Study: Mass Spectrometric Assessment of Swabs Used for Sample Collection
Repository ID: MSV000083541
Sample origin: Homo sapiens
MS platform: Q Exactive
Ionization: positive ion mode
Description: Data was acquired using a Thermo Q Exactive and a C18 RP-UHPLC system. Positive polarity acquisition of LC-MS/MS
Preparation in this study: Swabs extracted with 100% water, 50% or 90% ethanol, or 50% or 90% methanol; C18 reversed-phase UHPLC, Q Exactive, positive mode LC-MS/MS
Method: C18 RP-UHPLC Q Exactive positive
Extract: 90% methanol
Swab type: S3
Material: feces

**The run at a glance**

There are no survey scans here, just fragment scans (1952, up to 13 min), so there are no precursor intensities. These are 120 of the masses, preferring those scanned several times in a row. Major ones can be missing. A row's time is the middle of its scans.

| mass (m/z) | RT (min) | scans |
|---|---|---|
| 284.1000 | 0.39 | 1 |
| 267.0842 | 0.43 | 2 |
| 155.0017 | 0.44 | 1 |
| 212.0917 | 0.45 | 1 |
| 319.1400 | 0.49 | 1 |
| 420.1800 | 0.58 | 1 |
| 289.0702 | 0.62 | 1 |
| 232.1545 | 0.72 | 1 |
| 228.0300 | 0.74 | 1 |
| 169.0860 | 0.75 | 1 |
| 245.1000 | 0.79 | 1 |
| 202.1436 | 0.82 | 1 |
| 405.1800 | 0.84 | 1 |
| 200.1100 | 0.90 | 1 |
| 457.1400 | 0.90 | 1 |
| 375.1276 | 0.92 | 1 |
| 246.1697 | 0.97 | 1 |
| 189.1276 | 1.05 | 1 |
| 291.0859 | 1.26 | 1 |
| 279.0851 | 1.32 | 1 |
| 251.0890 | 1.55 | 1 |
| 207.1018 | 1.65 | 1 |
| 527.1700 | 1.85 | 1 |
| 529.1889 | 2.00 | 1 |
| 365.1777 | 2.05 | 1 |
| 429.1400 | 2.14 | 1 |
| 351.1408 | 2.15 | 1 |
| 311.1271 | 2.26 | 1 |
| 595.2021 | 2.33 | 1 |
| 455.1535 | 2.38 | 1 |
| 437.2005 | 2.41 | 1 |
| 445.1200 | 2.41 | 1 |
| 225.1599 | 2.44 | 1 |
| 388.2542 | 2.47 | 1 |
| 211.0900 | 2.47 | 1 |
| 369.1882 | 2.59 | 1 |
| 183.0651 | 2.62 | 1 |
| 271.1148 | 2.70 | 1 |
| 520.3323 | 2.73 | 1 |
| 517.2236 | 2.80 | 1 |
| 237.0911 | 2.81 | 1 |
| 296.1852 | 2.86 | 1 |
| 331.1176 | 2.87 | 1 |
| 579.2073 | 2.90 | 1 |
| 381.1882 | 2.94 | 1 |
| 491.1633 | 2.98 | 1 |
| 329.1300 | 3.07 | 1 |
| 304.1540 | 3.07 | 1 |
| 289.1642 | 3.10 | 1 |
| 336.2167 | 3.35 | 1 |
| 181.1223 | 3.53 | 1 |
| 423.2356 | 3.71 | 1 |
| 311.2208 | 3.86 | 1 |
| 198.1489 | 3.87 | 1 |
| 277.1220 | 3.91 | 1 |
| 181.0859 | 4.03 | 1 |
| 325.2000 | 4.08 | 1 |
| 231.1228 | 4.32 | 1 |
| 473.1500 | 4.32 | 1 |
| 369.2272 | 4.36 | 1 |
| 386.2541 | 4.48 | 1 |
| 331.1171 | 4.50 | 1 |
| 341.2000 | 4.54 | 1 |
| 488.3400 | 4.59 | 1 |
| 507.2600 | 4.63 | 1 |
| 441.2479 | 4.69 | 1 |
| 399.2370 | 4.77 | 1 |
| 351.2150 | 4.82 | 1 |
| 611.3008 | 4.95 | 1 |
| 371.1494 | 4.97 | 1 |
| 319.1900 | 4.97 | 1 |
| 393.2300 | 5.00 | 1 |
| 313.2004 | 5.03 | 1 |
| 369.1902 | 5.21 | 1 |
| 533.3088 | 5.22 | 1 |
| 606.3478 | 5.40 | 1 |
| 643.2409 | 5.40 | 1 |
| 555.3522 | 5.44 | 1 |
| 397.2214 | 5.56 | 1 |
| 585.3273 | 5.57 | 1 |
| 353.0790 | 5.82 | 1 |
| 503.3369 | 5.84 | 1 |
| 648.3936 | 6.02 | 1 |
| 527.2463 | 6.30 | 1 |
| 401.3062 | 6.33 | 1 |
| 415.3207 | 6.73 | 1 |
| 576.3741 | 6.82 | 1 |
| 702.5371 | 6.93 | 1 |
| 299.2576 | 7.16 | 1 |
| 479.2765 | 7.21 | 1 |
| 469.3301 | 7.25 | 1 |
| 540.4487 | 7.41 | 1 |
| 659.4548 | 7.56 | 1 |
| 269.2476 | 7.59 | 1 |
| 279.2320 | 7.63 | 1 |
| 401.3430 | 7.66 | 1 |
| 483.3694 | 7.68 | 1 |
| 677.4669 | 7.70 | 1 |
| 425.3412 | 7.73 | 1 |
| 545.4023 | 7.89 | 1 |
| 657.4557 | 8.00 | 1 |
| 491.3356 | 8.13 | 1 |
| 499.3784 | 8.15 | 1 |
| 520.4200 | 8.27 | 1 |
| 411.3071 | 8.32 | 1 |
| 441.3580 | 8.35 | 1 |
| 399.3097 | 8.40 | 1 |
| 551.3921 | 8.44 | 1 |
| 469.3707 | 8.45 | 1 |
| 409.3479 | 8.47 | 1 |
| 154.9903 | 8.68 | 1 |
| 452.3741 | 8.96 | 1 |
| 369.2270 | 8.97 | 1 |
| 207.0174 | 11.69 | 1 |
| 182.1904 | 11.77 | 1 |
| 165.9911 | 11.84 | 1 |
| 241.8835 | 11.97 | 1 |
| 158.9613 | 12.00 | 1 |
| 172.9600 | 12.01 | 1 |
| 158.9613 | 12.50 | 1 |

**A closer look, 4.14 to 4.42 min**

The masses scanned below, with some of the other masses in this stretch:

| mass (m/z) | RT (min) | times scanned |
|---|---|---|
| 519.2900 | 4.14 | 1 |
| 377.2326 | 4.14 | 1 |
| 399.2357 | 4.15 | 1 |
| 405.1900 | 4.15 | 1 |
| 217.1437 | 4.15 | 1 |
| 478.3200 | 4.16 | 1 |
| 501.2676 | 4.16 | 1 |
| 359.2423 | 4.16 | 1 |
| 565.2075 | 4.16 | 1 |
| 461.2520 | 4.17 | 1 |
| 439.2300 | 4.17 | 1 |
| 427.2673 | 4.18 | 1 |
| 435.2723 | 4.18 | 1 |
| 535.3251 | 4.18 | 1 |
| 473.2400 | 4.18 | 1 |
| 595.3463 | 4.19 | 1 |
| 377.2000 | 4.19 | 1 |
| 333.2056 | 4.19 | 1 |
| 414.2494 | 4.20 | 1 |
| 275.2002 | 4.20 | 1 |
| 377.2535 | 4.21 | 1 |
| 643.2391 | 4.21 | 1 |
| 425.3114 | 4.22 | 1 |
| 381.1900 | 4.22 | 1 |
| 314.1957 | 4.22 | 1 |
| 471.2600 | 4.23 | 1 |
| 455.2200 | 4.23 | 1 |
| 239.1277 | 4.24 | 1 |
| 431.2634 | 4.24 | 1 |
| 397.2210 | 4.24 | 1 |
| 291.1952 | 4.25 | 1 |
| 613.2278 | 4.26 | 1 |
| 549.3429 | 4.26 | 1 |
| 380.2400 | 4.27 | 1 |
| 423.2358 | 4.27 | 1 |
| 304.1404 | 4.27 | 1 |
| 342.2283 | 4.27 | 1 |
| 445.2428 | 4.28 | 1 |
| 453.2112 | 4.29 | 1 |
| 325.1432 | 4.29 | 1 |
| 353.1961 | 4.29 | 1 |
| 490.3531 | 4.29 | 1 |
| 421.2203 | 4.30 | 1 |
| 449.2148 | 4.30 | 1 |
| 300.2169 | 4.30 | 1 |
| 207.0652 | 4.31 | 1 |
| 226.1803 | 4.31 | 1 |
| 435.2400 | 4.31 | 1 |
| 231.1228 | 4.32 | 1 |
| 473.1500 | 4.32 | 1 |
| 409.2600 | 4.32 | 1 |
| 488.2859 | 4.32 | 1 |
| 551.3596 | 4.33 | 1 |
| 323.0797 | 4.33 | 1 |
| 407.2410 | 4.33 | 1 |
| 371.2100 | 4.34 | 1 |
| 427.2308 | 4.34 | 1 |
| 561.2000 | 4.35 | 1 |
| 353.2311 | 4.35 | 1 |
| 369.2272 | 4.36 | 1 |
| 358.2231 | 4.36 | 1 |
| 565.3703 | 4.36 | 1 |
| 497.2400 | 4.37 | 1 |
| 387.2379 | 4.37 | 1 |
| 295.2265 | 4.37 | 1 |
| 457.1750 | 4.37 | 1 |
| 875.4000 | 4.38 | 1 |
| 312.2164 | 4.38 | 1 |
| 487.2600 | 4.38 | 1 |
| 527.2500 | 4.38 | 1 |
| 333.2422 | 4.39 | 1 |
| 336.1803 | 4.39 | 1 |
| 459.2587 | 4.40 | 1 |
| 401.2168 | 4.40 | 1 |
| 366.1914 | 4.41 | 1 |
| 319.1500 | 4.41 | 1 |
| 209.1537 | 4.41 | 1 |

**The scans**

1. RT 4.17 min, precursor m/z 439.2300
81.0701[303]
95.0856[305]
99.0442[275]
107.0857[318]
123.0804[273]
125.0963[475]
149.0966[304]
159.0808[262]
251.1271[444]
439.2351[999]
Ranked ion formulas (unconfirmed): C21H36NaO8+ 0.28. Fragments with one fitting formula: 149.0966 C10H13O+, 123.0804 C8H11O+, 107.0857 C8H11+, 99.0442 C5H7O2+, 95.0856 C7H11+, 81.0701 C6H9+.

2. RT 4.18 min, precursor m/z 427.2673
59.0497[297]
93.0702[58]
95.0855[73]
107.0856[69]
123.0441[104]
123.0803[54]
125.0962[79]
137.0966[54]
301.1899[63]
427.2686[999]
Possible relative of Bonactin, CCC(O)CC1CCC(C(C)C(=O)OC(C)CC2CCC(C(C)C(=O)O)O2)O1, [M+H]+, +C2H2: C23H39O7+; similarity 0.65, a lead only. Ranked ion formulas (unconfirmed): C23H39O7+ 0.11. Fragments with one fitting formula: 137.0966 C9H13O+, 123.0803 C8H11O+, 123.0441 C7H7O2+, 107.0856 C8H11+, 95.0855 C7H11+, 93.0702 C7H9+, 59.0497 C3H7O+.

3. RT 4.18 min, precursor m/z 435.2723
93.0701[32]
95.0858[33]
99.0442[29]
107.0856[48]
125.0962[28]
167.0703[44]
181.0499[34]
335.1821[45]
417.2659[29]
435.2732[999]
Ranked ion formulas (unconfirmed): C23H40NaO6+ 0.09. Fragments with one fitting formula: 107.0856 C8H11+, 99.0442 C5H7O2+, 95.0858 C7H11+, 93.0701 C7H9+.

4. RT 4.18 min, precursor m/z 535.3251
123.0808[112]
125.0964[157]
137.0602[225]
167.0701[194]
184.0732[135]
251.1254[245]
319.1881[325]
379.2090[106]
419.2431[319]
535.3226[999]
Fragments with one fitting formula: 137.0602 C8H9O2+, 123.0808 C8H11O+.

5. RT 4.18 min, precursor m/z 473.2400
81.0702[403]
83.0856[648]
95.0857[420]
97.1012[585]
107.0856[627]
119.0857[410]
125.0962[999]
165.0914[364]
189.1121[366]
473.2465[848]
Fragments with one fitting formula: 119.0857 C9H11+, 107.0856 C8H11+, 97.1012 C7H13+, 95.0857 C7H11+, 83.0856 C6H11+, 81.0702 C6H9+.

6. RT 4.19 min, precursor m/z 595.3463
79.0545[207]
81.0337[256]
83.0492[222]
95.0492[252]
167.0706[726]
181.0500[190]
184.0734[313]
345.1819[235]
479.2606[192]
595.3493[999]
Fragments with one fitting formula: 95.0492 C6H7O+, 83.0492 C5H7O+, 81.0337 C5H5O+, 79.0545 C6H7+.

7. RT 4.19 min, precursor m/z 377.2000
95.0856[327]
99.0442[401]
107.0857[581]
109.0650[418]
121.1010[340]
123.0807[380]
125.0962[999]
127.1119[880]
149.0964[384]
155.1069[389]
Ranked ion formulas (unconfirmed): C19H29N4O2S+ 0.10. Fragments with one fitting formula: 155.1069 C9H15O2+, 149.0964 C10H13O+, 127.1119 C8H15O+, 123.0807 C8H11O+, 109.0650 C7H9O+, 107.0857 C8H11+, 99.0442 C5H7O2+, 95.0856 C7H11+.

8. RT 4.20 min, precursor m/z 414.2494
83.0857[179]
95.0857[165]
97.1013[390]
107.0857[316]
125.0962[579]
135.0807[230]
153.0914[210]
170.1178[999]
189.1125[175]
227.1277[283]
Tentative composition C21H36NO7+. This ion alone may not settle the call. Confidence 0.59.
Annotated peaks: m/z 227.1277 C12H19O4+; m/z 189.1125 C9H17O4+; m/z 170.1178 C9H16NO2+; m/z 153.0914 C9H13O2+; m/z 135.0807 C9H11O+; m/z 107.0857 C8H11+; m/z 97.1013 C7H13+; m/z 95.0857 C7H11+; m/z 83.0857 C6H11+

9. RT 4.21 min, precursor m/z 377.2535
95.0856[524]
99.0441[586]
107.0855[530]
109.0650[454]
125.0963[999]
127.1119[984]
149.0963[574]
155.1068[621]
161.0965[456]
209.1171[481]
Ranked ion formulas (unconfirmed): C19H37O7+ 0.82. Top candidate: [M+H]+ of C19H36O7. Under C19H37O7+: peaks explained: 161.0965 C11H13O+, 155.1068 C9H15O2+, 149.0963 C10H13O+, 127.1119 C8H15O+, 109.0650 C7H9O+, 107.0855 C8H11+, 99.0441 C5H7O2+, 95.0856 C7H11+.

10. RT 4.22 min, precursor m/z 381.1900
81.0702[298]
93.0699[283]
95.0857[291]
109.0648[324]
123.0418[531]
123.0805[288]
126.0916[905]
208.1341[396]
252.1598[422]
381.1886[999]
Fragments with one fitting formula: 126.0916 C7H12NO+, 123.0805 C8H11O+, 109.0648 C7H9O+, 95.0857 C7H11+, 93.0699 C7H9+, 81.0702 C6H9+.

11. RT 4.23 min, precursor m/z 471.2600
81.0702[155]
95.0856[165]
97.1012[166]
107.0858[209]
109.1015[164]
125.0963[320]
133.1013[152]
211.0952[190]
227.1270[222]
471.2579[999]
Tentative composition C24H39O9+. Confidence 0.88.
Annotated peaks: m/z 471.2579 C24H39O9+ (precursor); m/z 109.1015 C8H13+; m/z 107.0858 C8H11+; m/z 97.1012 C7H13+; m/z 95.0856 C7H11+; m/z 81.0702 C6H9+

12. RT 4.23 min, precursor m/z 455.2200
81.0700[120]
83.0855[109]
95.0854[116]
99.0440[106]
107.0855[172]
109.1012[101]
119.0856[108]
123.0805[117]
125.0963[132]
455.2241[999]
Fragments with one fitting formula: 123.0805 C8H11O+, 119.0856 C9H11+, 109.1012 C8H13+, 107.0855 C8H11+, 99.0440 C5H7O2+, 95.0854 C7H11+, 83.0855 C6H11+, 81.0700 C6H9+.

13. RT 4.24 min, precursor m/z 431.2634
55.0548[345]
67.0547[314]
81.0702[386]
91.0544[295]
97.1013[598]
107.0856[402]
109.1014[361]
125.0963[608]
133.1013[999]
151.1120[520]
Likely formula C22H38O8 ([M+H]+, ion C22H39O8+). Confidence 0.81.
Annotated peaks: m/z 151.1120 C10H15O+; m/z 109.1014 C8H13+; m/z 107.0856 C8H11+; m/z 97.1013 C7H13+; m/z 91.0544 C7H7+; m/z 81.0702 C6H9+; m/z 67.0547 C5H7+; m/z 55.0548 C4H7+

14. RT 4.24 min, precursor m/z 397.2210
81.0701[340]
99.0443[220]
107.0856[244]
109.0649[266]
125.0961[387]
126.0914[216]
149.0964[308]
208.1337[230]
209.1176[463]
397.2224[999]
Fragments with one fitting formula: 149.0964 C10H13O+, 126.0914 C7H12NO+, 109.0649 C7H9O+, 107.0856 C8H11+, 99.0443 C5H7O2+, 81.0701 C6H9+.

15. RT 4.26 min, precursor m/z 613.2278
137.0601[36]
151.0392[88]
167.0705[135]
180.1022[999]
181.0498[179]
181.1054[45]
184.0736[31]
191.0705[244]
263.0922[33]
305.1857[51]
Tentative composition C32H37O12+. Some main peaks are unassigned, so the spectrum may be mixed.

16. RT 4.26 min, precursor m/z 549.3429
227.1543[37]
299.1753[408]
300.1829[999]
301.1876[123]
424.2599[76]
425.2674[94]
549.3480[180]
Ranked ion formulas (unconfirmed): C32H45N4O4+ 0.13.

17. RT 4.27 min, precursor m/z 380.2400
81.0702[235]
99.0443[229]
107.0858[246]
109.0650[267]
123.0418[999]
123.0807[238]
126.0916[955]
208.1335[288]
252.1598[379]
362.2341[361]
Fragments with one fitting formula: 126.0916 C7H12NO+, 123.0807 C8H11O+, 109.0650 C7H9O+, 107.0858 C8H11+, 99.0443 C5H7O2+, 81.0702 C6H9+.

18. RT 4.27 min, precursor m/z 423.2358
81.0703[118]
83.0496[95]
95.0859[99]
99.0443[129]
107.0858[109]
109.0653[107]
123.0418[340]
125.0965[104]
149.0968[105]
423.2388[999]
Ranked ion formulas (unconfirmed): C21H36NaO7+ 0.09. Fragments with one fitting formula: 149.0968 C10H13O+, 109.0653 C7H9O+, 107.0858 C8H11+, 99.0443 C5H7O2+, 95.0859 C7H11+, 83.0496 C5H7O+, 81.0703 C6H9+.

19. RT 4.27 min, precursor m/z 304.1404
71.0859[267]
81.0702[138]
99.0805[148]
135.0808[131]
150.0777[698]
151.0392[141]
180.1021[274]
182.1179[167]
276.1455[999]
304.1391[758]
Tentative composition C14H18N5O3+. Confidence 0.86.
Annotated peaks: m/z 304.1391 C14H18N5O3+ (precursor); m/z 276.1455 C13H18N5O2+; m/z 182.1179 C10H16NO2+; m/z 180.1021 C10H14NO2+; m/z 151.0392 C8H7O3+; m/z 150.0777 C6H8N5+; m/z 135.0808 C9H11O+; m/z 99.0805 C6H11O+; m/z 81.0702 C6H9+; m/z 71.0859 C5H11+

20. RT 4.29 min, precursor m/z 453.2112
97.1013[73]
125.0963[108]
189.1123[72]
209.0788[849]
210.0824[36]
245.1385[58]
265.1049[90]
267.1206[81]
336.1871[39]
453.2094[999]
Likely formula C21H34O9 ([M+Na]+, ion C21H34NaO9+). Confidence 0.88.
Annotated peaks: m/z 453.2094 C21H34NaO9+ (precursor); m/z 267.1206 C12H20NaO5+; m/z 265.1049 C12H18NaO5+; m/z 245.1385 C12H21O5+; m/z 209.0788 C9H14NaO4+; m/z 189.1123 C9H17O4+; m/z 97.1013 C7H13+

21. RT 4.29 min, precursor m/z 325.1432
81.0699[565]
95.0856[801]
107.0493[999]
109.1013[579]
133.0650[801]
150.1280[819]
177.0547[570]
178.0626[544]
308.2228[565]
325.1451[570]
Ion formula C20H21O4+; adduct and structure open. A better scan would help confirm this. Confidence 0.93.
Annotated peaks: m/z 325.1451 C20H21O4+ (precursor); m/z 178.0626 C10H10O3+•; m/z 177.0547 C10H9O3+; m/z 133.0650 C9H9O+; m/z 109.1013 C8H13+; m/z 107.0493 C7H7O+; m/z 95.0856 C7H11+; m/z 81.0699 C6H9+

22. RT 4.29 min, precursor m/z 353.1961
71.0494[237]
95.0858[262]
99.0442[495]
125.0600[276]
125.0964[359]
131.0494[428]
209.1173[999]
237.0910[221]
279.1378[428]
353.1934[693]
Ranked ion formulas (unconfirmed): C19H29O6+ 0.82. Under C19H29O6+: assigned product ions: 237.0910 C16H13O2+, 209.1173 C12H17O3+, 131.0494 C9H7O+, 125.0600 C7H9O2+, 99.0442 C5H7O2+, 95.0858 C7H11+, 71.0494 C4H7O+.

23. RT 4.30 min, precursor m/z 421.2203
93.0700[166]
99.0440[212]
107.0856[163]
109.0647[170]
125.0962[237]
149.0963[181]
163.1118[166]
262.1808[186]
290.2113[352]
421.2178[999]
Fragments with one fitting formula: 163.1118 C11H15O+, 149.0963 C10H13O+, 109.0647 C7H9O+, 107.0856 C8H11+, 99.0440 C5H7O2+, 93.0700 C7H9+.

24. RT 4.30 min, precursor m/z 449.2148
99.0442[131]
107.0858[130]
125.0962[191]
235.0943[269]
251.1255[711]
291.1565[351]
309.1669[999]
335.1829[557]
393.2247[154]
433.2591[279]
Ranked ion formulas (unconfirmed): C22H34NaO8+ 0.16. Fragments with one fitting formula: 107.0858 C8H11+, 99.0442 C5H7O2+.

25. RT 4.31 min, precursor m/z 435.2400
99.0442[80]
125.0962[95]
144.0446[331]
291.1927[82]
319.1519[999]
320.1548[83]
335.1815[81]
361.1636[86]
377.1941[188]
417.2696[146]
Fragments with one fitting formula: 99.0442 C5H7O2+.

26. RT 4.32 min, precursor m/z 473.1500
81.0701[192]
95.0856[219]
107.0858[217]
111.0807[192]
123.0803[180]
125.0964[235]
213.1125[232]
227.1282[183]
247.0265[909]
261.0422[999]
Ranked ion formulas (unconfirmed): C30H21N2O4+ 0.42. Fragments with one fitting formula: 123.0803 C8H11O+, 111.0807 C7H11O+, 107.0858 C8H11+, 95.0856 C7H11+, 81.0701 C6H9+.

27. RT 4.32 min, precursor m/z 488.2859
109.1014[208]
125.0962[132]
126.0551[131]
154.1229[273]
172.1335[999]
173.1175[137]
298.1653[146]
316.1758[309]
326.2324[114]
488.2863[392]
Ranked ion formulas (unconfirmed): C24H42NO9+ 0.73; C25H46NO4S2+ 0.16. Under C24H42NO9+: assigned product ions: 326.2324 C18H32NO4+, 316.1758 C15H26NO6+, 298.1653 C15H24NO5+, 173.1175 C9H17O3+, 172.1335 C9H18NO2+, 154.1229 C9H16NO+, 109.1014 C8H13+. Precursor loses C6H10O5 to 326.2324.

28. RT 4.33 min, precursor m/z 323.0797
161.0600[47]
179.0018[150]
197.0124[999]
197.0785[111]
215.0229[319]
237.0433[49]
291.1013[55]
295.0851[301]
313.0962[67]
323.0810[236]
Reads as metal adduct ion. Confidence 0.71.

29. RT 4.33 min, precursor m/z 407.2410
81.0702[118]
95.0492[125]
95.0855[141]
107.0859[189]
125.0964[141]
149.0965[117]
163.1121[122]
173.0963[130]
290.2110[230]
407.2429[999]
Fragments with one fitting formula: 163.1121 C11H15O+, 149.0965 C10H13O+, 107.0859 C8H11+, 95.0855 C7H11+, 95.0492 C6H7O+, 81.0702 C6H9+.

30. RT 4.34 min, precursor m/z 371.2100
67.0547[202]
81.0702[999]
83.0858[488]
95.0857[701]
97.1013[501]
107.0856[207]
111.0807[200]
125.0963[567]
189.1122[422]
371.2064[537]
Ranked ion formulas (unconfirmed): C18H32N2O4P+ 0.09. Fragments with one fitting formula: 111.0807 C7H11O+, 107.0856 C8H11+, 97.1013 C7H13+, 95.0857 C7H11+, 83.0858 C6H11+, 81.0702 C6H9+, 67.0547 C5H7+.

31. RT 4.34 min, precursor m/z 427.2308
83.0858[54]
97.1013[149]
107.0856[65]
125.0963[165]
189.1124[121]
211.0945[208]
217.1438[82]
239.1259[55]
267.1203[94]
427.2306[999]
Tentative composition C20H36NaO8+.
Annotated peaks: m/z 427.2306 C20H36NaO8+ (precursor); m/z 267.1203 C12H20NaO5+; m/z 239.1259 C11H20NaO4+; m/z 217.1438 C11H21O4+; m/z 211.0945 C9H16NaO4+; m/z 189.1124 C9H17O4+; m/z 107.0856 C8H11+; m/z 97.1013 C7H13+; m/z 83.0858 C6H11+

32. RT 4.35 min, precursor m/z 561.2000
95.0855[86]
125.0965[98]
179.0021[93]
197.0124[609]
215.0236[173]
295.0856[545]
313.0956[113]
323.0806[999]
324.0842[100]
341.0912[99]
Fragments with one fitting formula: 95.0855 C7H11+.

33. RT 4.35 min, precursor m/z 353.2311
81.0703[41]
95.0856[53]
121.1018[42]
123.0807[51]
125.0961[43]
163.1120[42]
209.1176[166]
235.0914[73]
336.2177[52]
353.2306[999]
Tentative composition C20H33O5+. The call may need more than this one scan. Confidence 0.64.
Annotated peaks: m/z 353.2306 C20H33O5+ (precursor); m/z 209.1176 C12H17O3+; m/z 163.1120 C11H15O+; m/z 123.0807 C8H11O+; m/z 95.0856 C7H11+; m/z 81.0703 C6H9+

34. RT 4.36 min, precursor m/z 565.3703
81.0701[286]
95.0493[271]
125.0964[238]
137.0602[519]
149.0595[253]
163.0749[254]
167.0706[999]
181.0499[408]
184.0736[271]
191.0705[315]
Ranked ion formulas (unconfirmed): C30H54NaO8+ 0.25. Fragments with one fitting formula: 137.0602 C8H9O2+, 95.0493 C6H7O+, 81.0701 C6H9+.

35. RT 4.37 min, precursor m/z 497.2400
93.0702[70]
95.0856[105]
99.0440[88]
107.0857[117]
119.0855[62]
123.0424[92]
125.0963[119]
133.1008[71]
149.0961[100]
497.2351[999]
Fragments with one fitting formula: 149.0961 C10H13O+, 119.0855 C9H11+, 107.0857 C8H11+, 99.0440 C5H7O2+, 95.0856 C7H11+, 93.0702 C7H9+.

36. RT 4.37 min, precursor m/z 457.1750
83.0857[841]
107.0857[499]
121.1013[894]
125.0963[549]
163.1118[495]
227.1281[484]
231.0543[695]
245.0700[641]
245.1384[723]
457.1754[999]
Ranked ion formulas (unconfirmed): C19H29N4O7S+ 0.26. Fragments with one fitting formula: 163.1118 C11H15O+, 107.0857 C8H11+, 83.0857 C6H11+.

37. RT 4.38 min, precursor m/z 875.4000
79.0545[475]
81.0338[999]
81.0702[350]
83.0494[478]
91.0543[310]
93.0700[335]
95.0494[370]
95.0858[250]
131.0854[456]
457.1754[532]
Fragments with one fitting formula: 131.0854 C10H11+, 95.0858 C7H11+, 95.0494 C6H7O+, 93.0700 C7H9+, 91.0543 C7H7+, 83.0494 C5H7O+, 81.0702 C6H9+, 81.0338 C5H5O+, 79.0545 C6H7+.

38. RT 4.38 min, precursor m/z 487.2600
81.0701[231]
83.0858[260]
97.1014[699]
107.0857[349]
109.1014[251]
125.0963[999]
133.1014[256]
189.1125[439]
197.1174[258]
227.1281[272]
Ranked ion formulas (unconfirmed): C28H40O5P+ 0.26. Fragments with one fitting formula: 109.1014 C8H13+, 107.0857 C8H11+, 97.1014 C7H13+, 83.0858 C6H11+, 81.0701 C6H9+.

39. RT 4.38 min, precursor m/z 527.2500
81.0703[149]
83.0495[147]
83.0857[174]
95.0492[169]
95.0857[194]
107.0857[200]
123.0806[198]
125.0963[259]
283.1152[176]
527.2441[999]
Ranked ion formulas (unconfirmed): C27H35N4O7+ 0.16. Fragments with one fitting formula: 123.0806 C8H11O+, 107.0857 C8H11+, 95.0857 C7H11+, 95.0492 C6H7O+, 83.0857 C6H11+, 83.0495 C5H7O+, 81.0703 C6H9+.

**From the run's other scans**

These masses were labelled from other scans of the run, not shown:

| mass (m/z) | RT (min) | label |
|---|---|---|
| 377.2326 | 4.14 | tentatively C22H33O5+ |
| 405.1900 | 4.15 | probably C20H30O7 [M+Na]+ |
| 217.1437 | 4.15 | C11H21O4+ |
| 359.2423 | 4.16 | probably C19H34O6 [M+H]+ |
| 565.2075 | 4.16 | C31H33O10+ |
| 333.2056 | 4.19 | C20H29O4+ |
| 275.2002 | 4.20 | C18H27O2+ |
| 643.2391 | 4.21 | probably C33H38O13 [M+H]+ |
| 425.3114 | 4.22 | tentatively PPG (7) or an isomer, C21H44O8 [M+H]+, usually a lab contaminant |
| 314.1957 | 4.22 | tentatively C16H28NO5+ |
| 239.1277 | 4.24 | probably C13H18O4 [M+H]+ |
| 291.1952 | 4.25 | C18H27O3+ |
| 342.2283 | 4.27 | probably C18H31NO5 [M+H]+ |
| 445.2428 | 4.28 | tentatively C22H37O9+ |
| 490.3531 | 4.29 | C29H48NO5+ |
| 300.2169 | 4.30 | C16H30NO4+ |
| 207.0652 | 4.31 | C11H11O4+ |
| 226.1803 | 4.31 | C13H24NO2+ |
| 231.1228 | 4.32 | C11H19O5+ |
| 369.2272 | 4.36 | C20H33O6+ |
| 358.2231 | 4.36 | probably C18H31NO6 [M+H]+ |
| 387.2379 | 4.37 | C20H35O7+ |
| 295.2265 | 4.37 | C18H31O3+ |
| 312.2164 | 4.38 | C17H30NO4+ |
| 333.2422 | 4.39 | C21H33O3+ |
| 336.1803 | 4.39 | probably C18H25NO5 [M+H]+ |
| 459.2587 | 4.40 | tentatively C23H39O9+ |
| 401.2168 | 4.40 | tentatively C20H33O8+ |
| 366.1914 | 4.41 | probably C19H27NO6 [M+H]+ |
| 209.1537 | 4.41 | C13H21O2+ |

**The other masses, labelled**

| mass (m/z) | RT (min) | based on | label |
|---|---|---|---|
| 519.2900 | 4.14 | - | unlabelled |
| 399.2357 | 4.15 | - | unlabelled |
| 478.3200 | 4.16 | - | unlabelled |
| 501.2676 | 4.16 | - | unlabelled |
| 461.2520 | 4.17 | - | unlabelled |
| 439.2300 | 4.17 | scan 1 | unlabelled |
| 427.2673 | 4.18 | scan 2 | unlabelled |
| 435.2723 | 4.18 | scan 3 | unlabelled |
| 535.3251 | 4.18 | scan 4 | unlabelled |
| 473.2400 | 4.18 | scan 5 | unlabelled |
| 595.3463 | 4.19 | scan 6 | unlabelled |
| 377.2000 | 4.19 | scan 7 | unlabelled |
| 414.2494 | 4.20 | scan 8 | tentatively C21H36NO7+ |
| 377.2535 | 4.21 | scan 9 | unlabelled |
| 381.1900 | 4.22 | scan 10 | unlabelled |
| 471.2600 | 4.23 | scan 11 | tentatively C24H39O9+ |
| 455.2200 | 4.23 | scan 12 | unlabelled |
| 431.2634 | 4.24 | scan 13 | probably C22H38O8 [M+H]+ |
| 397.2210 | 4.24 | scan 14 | unlabelled |
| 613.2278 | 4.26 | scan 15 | tentatively C32H37O12+ (the spectrum may be mixed) |
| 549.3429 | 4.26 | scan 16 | unlabelled |
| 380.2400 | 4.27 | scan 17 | unlabelled |
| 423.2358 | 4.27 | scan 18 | unlabelled |
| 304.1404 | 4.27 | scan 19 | tentatively C14H18N5O3+ |
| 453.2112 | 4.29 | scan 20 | probably C21H34O9 [M+Na]+ |
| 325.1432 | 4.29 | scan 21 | probably C20H21O4+ |
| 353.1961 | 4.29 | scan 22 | unlabelled |
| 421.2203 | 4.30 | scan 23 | unlabelled |
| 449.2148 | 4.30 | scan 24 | unlabelled |
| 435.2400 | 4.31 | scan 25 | unlabelled |
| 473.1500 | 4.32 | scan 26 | unlabelled |
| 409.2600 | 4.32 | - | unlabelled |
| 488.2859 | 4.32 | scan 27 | unlabelled |
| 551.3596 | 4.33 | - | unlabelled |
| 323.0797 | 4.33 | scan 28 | probably a metal adduct ion |
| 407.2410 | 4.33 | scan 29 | unlabelled |
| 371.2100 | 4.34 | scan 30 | unlabelled |
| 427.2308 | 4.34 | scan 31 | tentatively C20H36NaO8+ |
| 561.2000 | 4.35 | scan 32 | unlabelled |
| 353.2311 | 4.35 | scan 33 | tentatively C20H33O5+ |
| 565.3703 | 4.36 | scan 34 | unlabelled |
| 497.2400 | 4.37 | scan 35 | unlabelled |
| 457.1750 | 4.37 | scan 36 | unlabelled |
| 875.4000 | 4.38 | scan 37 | unlabelled |
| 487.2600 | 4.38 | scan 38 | unlabelled |
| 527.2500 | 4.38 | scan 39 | unlabelled |
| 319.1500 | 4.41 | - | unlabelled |